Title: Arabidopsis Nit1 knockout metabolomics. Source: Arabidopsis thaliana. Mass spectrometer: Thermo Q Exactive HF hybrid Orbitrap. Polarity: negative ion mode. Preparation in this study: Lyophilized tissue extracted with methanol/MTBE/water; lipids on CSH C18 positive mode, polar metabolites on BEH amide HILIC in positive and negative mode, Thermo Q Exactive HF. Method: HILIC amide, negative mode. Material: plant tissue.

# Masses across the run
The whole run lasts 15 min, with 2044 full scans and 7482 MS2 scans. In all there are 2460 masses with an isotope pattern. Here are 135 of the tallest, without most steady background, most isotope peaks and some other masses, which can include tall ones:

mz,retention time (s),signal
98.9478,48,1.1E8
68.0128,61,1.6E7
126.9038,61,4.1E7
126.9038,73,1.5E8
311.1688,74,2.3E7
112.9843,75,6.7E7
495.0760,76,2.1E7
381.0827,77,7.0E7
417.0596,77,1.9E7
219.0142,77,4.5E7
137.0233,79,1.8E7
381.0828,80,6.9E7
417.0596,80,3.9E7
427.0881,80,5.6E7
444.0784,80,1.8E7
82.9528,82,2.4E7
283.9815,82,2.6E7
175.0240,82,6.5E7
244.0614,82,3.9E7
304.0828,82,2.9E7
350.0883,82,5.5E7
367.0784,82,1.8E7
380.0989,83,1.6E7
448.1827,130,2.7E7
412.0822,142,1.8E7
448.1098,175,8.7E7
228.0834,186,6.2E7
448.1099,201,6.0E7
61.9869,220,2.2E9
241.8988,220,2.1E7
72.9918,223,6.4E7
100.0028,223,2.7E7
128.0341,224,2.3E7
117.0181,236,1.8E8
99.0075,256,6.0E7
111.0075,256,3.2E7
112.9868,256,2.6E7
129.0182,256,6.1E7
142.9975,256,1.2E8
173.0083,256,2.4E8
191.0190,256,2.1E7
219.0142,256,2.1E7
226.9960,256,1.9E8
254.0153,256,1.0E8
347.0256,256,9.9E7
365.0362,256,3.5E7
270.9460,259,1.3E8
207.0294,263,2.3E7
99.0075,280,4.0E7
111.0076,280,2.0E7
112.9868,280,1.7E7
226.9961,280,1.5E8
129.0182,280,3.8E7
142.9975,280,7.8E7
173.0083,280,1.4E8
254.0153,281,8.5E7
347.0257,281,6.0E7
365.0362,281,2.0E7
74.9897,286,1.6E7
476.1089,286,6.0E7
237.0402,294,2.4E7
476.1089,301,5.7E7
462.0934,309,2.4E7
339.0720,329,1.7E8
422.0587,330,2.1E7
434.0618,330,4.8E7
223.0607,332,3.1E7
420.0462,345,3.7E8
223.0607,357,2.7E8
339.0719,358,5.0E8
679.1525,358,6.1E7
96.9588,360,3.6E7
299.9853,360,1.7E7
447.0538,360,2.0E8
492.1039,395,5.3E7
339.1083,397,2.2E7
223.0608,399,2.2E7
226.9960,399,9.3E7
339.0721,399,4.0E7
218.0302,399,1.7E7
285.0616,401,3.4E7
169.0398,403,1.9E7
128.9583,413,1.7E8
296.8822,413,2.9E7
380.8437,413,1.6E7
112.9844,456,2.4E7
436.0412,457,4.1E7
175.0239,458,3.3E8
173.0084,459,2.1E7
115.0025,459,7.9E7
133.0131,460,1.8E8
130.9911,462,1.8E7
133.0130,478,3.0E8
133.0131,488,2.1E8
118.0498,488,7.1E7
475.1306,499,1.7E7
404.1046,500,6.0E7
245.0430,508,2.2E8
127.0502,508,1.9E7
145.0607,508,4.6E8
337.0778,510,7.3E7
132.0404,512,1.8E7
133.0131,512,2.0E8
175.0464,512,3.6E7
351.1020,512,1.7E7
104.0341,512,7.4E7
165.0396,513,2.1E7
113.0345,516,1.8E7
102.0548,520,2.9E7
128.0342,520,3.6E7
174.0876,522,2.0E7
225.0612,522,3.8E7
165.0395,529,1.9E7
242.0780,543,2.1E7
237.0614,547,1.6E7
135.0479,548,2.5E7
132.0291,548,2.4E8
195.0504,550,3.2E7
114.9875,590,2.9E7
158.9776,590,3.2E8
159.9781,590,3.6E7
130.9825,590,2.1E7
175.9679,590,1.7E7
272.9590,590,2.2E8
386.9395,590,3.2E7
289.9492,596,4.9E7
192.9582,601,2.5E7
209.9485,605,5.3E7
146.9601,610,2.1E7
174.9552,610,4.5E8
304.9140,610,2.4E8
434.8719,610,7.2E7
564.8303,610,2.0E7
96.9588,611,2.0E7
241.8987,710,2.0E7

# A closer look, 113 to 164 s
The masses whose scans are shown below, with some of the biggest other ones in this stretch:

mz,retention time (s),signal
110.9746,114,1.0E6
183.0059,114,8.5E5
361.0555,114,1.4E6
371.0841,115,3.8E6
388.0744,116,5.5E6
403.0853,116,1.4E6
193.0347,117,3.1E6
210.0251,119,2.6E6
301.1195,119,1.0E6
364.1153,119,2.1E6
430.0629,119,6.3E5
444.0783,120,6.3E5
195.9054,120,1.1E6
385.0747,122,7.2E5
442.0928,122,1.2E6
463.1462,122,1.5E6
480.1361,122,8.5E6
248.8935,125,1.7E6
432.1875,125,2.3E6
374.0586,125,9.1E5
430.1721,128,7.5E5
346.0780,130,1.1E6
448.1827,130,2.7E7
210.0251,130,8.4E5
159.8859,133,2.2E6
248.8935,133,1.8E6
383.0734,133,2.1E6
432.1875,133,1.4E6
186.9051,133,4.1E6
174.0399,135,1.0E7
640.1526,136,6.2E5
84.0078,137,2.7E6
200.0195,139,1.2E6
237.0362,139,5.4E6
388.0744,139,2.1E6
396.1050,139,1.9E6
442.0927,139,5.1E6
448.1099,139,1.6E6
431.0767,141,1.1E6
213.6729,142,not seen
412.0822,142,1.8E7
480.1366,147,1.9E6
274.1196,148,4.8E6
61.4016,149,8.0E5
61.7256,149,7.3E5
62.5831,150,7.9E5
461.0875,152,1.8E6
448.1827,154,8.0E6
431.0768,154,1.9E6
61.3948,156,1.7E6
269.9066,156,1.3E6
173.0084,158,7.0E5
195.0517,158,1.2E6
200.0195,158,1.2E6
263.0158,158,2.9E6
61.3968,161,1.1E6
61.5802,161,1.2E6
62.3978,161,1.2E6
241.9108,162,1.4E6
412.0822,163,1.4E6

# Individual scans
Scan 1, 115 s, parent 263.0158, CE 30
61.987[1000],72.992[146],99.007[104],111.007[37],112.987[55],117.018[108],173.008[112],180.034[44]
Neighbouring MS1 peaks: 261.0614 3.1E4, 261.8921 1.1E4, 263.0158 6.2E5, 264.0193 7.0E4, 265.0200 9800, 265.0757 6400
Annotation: Ion formula probably C7H7N2O9-.
Assigned peaks:
  173.008 C6H5O6-
  117.018 C4H5O4-
  112.987 C4HO4-
  99.007 C4H3O3-
  72.992 C2HO3-

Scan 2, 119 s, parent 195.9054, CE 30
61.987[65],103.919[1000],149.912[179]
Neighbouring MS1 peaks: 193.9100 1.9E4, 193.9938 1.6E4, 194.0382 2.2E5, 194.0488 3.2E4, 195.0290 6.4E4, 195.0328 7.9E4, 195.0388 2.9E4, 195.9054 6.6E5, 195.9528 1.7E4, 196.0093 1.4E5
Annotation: Likely inorganic or metal-containing ion.

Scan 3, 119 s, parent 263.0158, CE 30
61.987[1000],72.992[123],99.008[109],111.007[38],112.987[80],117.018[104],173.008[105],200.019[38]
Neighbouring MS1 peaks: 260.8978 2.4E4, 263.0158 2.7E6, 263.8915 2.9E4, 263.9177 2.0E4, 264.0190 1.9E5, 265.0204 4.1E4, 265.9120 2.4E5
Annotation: Ion formula probably C7H7N2O9-.
Assigned peaks:
  173.008 C6H5O6-
  117.018 C4H5O4-
  112.987 C4HO4-
  99.008 C4H3O3-
  72.992 C2HO3-

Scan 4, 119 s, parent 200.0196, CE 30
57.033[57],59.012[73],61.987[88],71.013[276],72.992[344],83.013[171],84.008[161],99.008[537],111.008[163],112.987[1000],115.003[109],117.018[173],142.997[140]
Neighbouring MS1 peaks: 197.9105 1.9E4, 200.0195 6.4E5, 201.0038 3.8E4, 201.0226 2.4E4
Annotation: Ion C7H6NO6-; neutral C7H7NO6, RDBE 5; structure open.
Assigned peaks:
  142.997 C5H3O5-
  117.018 C4H5O4-
  115.003 C4H3O4-
  112.987 C4HO4-
  111.008 C5H3O3-
  99.008 C4H3O3-
  84.008 C3H2NO2-
  83.013 C4H3O2-
  72.992 C2HO3-
  71.013 C3H3O2-
  59.012 C2H3O2-

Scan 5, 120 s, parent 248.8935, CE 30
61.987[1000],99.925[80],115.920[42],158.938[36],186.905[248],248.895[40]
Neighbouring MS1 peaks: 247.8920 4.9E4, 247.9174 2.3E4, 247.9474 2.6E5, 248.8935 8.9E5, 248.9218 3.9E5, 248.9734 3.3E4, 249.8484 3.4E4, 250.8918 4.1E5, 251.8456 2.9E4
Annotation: Likely inorganic or metal-containing ion.

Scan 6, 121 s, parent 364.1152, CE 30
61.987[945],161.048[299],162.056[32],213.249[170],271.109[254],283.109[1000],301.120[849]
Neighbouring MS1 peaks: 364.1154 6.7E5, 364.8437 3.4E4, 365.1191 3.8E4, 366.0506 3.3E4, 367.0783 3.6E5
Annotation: Tentative formulas, best first: C14H23NO8P-, score 0.32.

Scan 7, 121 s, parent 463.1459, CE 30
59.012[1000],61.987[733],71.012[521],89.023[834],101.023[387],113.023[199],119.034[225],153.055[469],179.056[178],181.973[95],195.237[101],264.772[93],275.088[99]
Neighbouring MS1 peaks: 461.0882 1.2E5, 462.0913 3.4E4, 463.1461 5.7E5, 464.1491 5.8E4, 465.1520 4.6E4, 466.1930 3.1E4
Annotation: Composition C19H27O13-; not identified further.
Assigned peaks:
  153.055 C8H9O3-
  119.034 C4H7O4-
  113.023 C5H5O3-
  101.023 C4H5O3-
  89.023 C3H5O3-
  71.012 C3H3O2-
  59.012 C2H3O2-

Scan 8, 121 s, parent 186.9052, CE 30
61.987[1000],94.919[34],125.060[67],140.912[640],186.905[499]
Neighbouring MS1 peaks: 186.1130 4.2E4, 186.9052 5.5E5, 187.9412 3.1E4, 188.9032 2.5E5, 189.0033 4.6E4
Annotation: Likely inorganic or metal-containing ion.

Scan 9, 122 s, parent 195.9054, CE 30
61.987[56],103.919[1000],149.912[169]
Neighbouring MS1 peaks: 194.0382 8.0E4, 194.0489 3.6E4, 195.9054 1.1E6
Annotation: Likely inorganic or metal-containing ion.

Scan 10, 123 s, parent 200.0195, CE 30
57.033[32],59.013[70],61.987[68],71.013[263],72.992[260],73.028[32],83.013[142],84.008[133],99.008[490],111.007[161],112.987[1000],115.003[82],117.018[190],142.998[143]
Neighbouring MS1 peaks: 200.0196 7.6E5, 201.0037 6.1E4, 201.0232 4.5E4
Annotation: C7H6NO6- fits the precursor's mass; [M-H]- of C7H7NO6. Structure not assigned.
Assigned peaks:
  142.998 C5H3O5-
  117.018 C4H5O4-
  115.003 C4H3O4-
  112.987 C4HO4-
  111.007 C5H3O3-
  99.008 C4H3O3-
  84.008 C3H2NO2-
  83.013 C4H3O2-
  72.992 C2HO3-
  71.013 C3H3O2-
  59.013 C2H3O2-

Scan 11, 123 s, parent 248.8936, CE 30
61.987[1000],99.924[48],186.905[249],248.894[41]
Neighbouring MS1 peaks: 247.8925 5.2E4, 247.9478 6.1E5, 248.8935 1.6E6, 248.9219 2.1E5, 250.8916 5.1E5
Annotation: Likely inorganic or metal-containing ion.

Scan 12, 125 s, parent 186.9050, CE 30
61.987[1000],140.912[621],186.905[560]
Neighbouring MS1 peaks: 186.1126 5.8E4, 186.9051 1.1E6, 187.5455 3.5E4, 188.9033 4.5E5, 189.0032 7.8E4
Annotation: Likely inorganic or metal-containing ion.

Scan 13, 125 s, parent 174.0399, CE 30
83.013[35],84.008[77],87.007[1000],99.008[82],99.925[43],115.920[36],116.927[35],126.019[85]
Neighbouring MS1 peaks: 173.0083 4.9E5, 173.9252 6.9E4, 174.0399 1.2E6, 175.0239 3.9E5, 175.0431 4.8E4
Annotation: Ion formula probably C6H8NO5-.
Assigned peaks:
  126.019 C5H4NO3-
  99.008 C4H3O3-
  87.007 C3H3O3-
  84.008 C3H2NO2-

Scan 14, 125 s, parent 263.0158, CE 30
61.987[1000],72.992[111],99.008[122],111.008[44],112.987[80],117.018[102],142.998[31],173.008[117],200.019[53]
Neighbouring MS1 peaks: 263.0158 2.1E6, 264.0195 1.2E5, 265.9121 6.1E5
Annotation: Ion formula probably C7H7N2O9-.
Assigned peaks:
  173.008 C6H5O6-
  117.018 C4H5O4-
  112.987 C4HO4-
  111.008 C5H3O3-
  99.008 C4H3O3-
  72.992 C2HO3-

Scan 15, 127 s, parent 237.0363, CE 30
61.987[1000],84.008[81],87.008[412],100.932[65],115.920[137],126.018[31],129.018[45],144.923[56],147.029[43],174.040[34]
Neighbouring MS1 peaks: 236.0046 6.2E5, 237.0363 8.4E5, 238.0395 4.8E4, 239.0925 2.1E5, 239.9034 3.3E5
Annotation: Composition C6H9N2O8-; not identified further. Likely class: Organooxygen compounds.
Assigned peaks:
  147.029 C5H7O5-
  129.018 C5H5O4-
  87.008 C3H3O3-
  84.008 C3H2NO2-

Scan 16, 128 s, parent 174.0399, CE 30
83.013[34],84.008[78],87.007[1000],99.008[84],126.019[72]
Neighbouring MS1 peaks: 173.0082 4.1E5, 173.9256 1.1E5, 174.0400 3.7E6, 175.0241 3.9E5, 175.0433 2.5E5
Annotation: Ion formula probably C6H8NO5-.
Assigned peaks:
  126.019 C5H4NO3-
  99.008 C4H3O3-
  87.007 C3H3O3-
  84.008 C3H2NO2-

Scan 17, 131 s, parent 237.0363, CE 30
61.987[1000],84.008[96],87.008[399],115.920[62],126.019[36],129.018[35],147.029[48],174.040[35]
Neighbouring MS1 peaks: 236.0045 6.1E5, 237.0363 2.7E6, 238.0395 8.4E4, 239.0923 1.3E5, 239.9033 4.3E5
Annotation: Composition C6H9N2O8-; not identified further. Likely class: Organooxygen compounds.
Assigned peaks:
  147.029 C5H7O5-
  87.008 C3H3O3-
  84.008 C3H2NO2-

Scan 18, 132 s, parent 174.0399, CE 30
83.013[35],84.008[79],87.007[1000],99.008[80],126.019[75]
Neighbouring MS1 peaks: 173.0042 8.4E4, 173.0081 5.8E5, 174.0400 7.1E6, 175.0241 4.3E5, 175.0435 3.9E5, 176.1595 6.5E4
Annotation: Ion formula probably C6H8NO5-.
Assigned peaks:
  126.019 C5H4NO3-
  99.008 C4H3O3-
  87.007 C3H3O3-
  84.008 C3H2NO2-

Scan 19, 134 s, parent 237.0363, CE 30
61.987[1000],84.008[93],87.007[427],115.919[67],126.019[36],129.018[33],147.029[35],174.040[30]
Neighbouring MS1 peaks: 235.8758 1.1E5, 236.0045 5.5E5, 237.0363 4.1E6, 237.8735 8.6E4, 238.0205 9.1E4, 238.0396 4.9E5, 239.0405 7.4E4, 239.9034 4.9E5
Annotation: Composition C6H9N2O8-; not identified further. Likely class: Organooxygen compounds.
Assigned peaks:
  87.007 C3H3O3-
  84.008 C3H2NO2-

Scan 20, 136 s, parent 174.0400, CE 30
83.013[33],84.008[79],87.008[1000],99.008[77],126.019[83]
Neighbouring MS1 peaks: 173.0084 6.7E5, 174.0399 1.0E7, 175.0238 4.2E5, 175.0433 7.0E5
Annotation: Ion formula probably C6H8NO5-.
Assigned peaks:
  126.019 C5H4NO3-
  99.008 C4H3O3-
  87.008 C3H3O3-
  84.008 C3H2NO2-

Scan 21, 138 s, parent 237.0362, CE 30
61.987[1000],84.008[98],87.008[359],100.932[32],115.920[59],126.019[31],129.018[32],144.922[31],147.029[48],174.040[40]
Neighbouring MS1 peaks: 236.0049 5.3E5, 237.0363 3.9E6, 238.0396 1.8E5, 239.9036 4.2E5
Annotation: Composition C6H9N2O8-; not identified further. Likely class: Organooxygen compounds.
Assigned peaks:
  147.029 C5H7O5-
  87.008 C3H3O3-
  84.008 C3H2NO2-

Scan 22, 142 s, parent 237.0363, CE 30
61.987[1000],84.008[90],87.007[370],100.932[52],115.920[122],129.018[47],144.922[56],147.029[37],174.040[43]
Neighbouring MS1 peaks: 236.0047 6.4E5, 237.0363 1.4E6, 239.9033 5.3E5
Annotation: Composition C6H9N2O8-; not identified further. Likely class: Organooxygen compounds.
Assigned peaks:
  129.018 C5H5O4-
  87.007 C3H3O3-
  84.008 C3H2NO2-

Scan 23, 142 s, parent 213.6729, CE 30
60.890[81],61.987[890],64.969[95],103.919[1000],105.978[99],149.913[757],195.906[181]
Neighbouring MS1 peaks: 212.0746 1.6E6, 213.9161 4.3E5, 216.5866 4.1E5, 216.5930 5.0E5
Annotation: Likely inorganic or metal-containing ion.

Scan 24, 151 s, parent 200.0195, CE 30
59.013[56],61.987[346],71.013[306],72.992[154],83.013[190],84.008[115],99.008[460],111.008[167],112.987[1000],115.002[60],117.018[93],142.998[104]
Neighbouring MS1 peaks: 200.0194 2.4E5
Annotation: Formula only (level 4): ion C7H6NO6-; adduct uncertain.
Assigned peaks:
  142.998 C5H3O5-
  117.018 C4H5O4-
  115.002 C4H3O4-
  112.987 C4HO4-
  111.008 C5H3O3-
  99.008 C4H3O3-
  84.008 C3H2NO2-
  83.013 C4H3O2-
  72.992 C2HO3-
  71.013 C3H3O2-
  59.013 C2H3O2-

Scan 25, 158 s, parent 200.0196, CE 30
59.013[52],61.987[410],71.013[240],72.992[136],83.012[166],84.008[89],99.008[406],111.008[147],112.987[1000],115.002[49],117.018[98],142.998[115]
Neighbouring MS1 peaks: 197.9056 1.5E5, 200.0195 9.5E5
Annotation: The ion is best explained as C7H6NO6-.
Assigned peaks:
  142.998 C5H3O5-
  117.018 C4H5O4-
  115.002 C4H3O4-
  112.987 C4HO4-
  111.008 C5H3O3-
  99.008 C4H3O3-
  84.008 C3H2NO2-
  83.012 C4H3O2-
  72.992 C2HO3-
  71.013 C3H3O2-
  59.013 C2H3O2-

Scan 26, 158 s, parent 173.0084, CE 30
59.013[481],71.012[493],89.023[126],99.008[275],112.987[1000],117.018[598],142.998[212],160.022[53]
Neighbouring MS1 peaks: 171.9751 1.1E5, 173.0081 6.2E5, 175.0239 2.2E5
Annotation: Composition C6H5O6-; not identified further.
Assigned peaks:
  142.998 C5H3O5-
  117.018 C4H5O4-
  112.987 C4HO4-
  99.008 C4H3O3-
  89.023 C3H5O3-
  71.012 C3H3O2-
  59.013 C2H3O2-

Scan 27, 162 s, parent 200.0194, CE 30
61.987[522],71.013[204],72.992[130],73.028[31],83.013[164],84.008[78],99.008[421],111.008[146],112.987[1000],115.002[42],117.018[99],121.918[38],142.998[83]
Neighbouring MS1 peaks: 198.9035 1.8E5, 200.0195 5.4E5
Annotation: Formula only (level 4): ion C7H6NO6-; adduct uncertain.
Assigned peaks:
  142.998 C5H3O5-
  117.018 C4H5O4-
  115.002 C4H3O4-
  112.987 C4HO4-
  111.008 C5H3O3-
  99.008 C4H3O3-
  84.008 C3H2NO2-
  83.013 C4H3O2-
  72.992 C2HO3-
  71.013 C3H3O2-

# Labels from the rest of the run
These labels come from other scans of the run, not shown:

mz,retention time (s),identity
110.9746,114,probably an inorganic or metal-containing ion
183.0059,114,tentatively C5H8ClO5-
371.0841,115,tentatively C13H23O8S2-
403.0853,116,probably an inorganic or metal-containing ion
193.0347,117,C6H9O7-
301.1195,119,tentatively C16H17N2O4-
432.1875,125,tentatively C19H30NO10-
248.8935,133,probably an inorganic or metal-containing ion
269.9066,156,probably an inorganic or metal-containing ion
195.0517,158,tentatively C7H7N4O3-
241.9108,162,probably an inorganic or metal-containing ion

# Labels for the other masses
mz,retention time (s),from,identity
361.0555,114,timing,probably [M+Cl]- of the molecule that gives 371.0841 (tentatively C12H22O6S2)
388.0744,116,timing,probably [M+NO3]- of the molecule that gives 371.0841 (tentatively C12H22O6S2)
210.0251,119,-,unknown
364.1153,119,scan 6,unknown
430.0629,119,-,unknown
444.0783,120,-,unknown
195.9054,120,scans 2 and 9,probably an inorganic or metal-containing ion
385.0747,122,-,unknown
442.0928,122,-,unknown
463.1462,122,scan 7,C19H27O13-
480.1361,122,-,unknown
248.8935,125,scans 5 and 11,probably an inorganic or metal-containing ion
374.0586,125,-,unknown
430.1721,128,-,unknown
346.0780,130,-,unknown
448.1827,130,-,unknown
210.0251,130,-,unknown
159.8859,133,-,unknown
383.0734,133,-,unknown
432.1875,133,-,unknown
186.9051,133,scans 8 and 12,probably an inorganic or metal-containing ion
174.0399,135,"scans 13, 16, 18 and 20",tentatively C6H8NO5-
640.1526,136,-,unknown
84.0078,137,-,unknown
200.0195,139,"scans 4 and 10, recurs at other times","probably C7H7NO6 [M-H]- (perhaps background, or a peak's tail)"
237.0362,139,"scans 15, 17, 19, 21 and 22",C6H9N2O8-
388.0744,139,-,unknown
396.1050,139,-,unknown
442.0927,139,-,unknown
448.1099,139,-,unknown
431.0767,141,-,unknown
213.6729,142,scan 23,"probably an inorganic or metal-containing ion (not in the survey scan, so doubtful)"
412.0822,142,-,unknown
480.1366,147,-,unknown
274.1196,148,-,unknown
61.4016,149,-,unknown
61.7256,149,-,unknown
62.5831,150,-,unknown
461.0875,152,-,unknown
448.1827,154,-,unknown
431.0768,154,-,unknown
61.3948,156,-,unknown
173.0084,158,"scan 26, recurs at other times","C6H5O6- (perhaps background, or a peak's tail)"
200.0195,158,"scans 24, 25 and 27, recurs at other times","C7H6NO6- (perhaps background, or a peak's tail)"
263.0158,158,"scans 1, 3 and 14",tentatively C7H7N2O9-
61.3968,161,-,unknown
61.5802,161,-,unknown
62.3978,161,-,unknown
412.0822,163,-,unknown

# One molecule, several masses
- At 115 s, 3 masses probably come from one molecule, C12H22O6S2: 371.0841 [M+HCOO]-, 361.0555 [M+Cl]- and 388.0744 [M+NO3]-.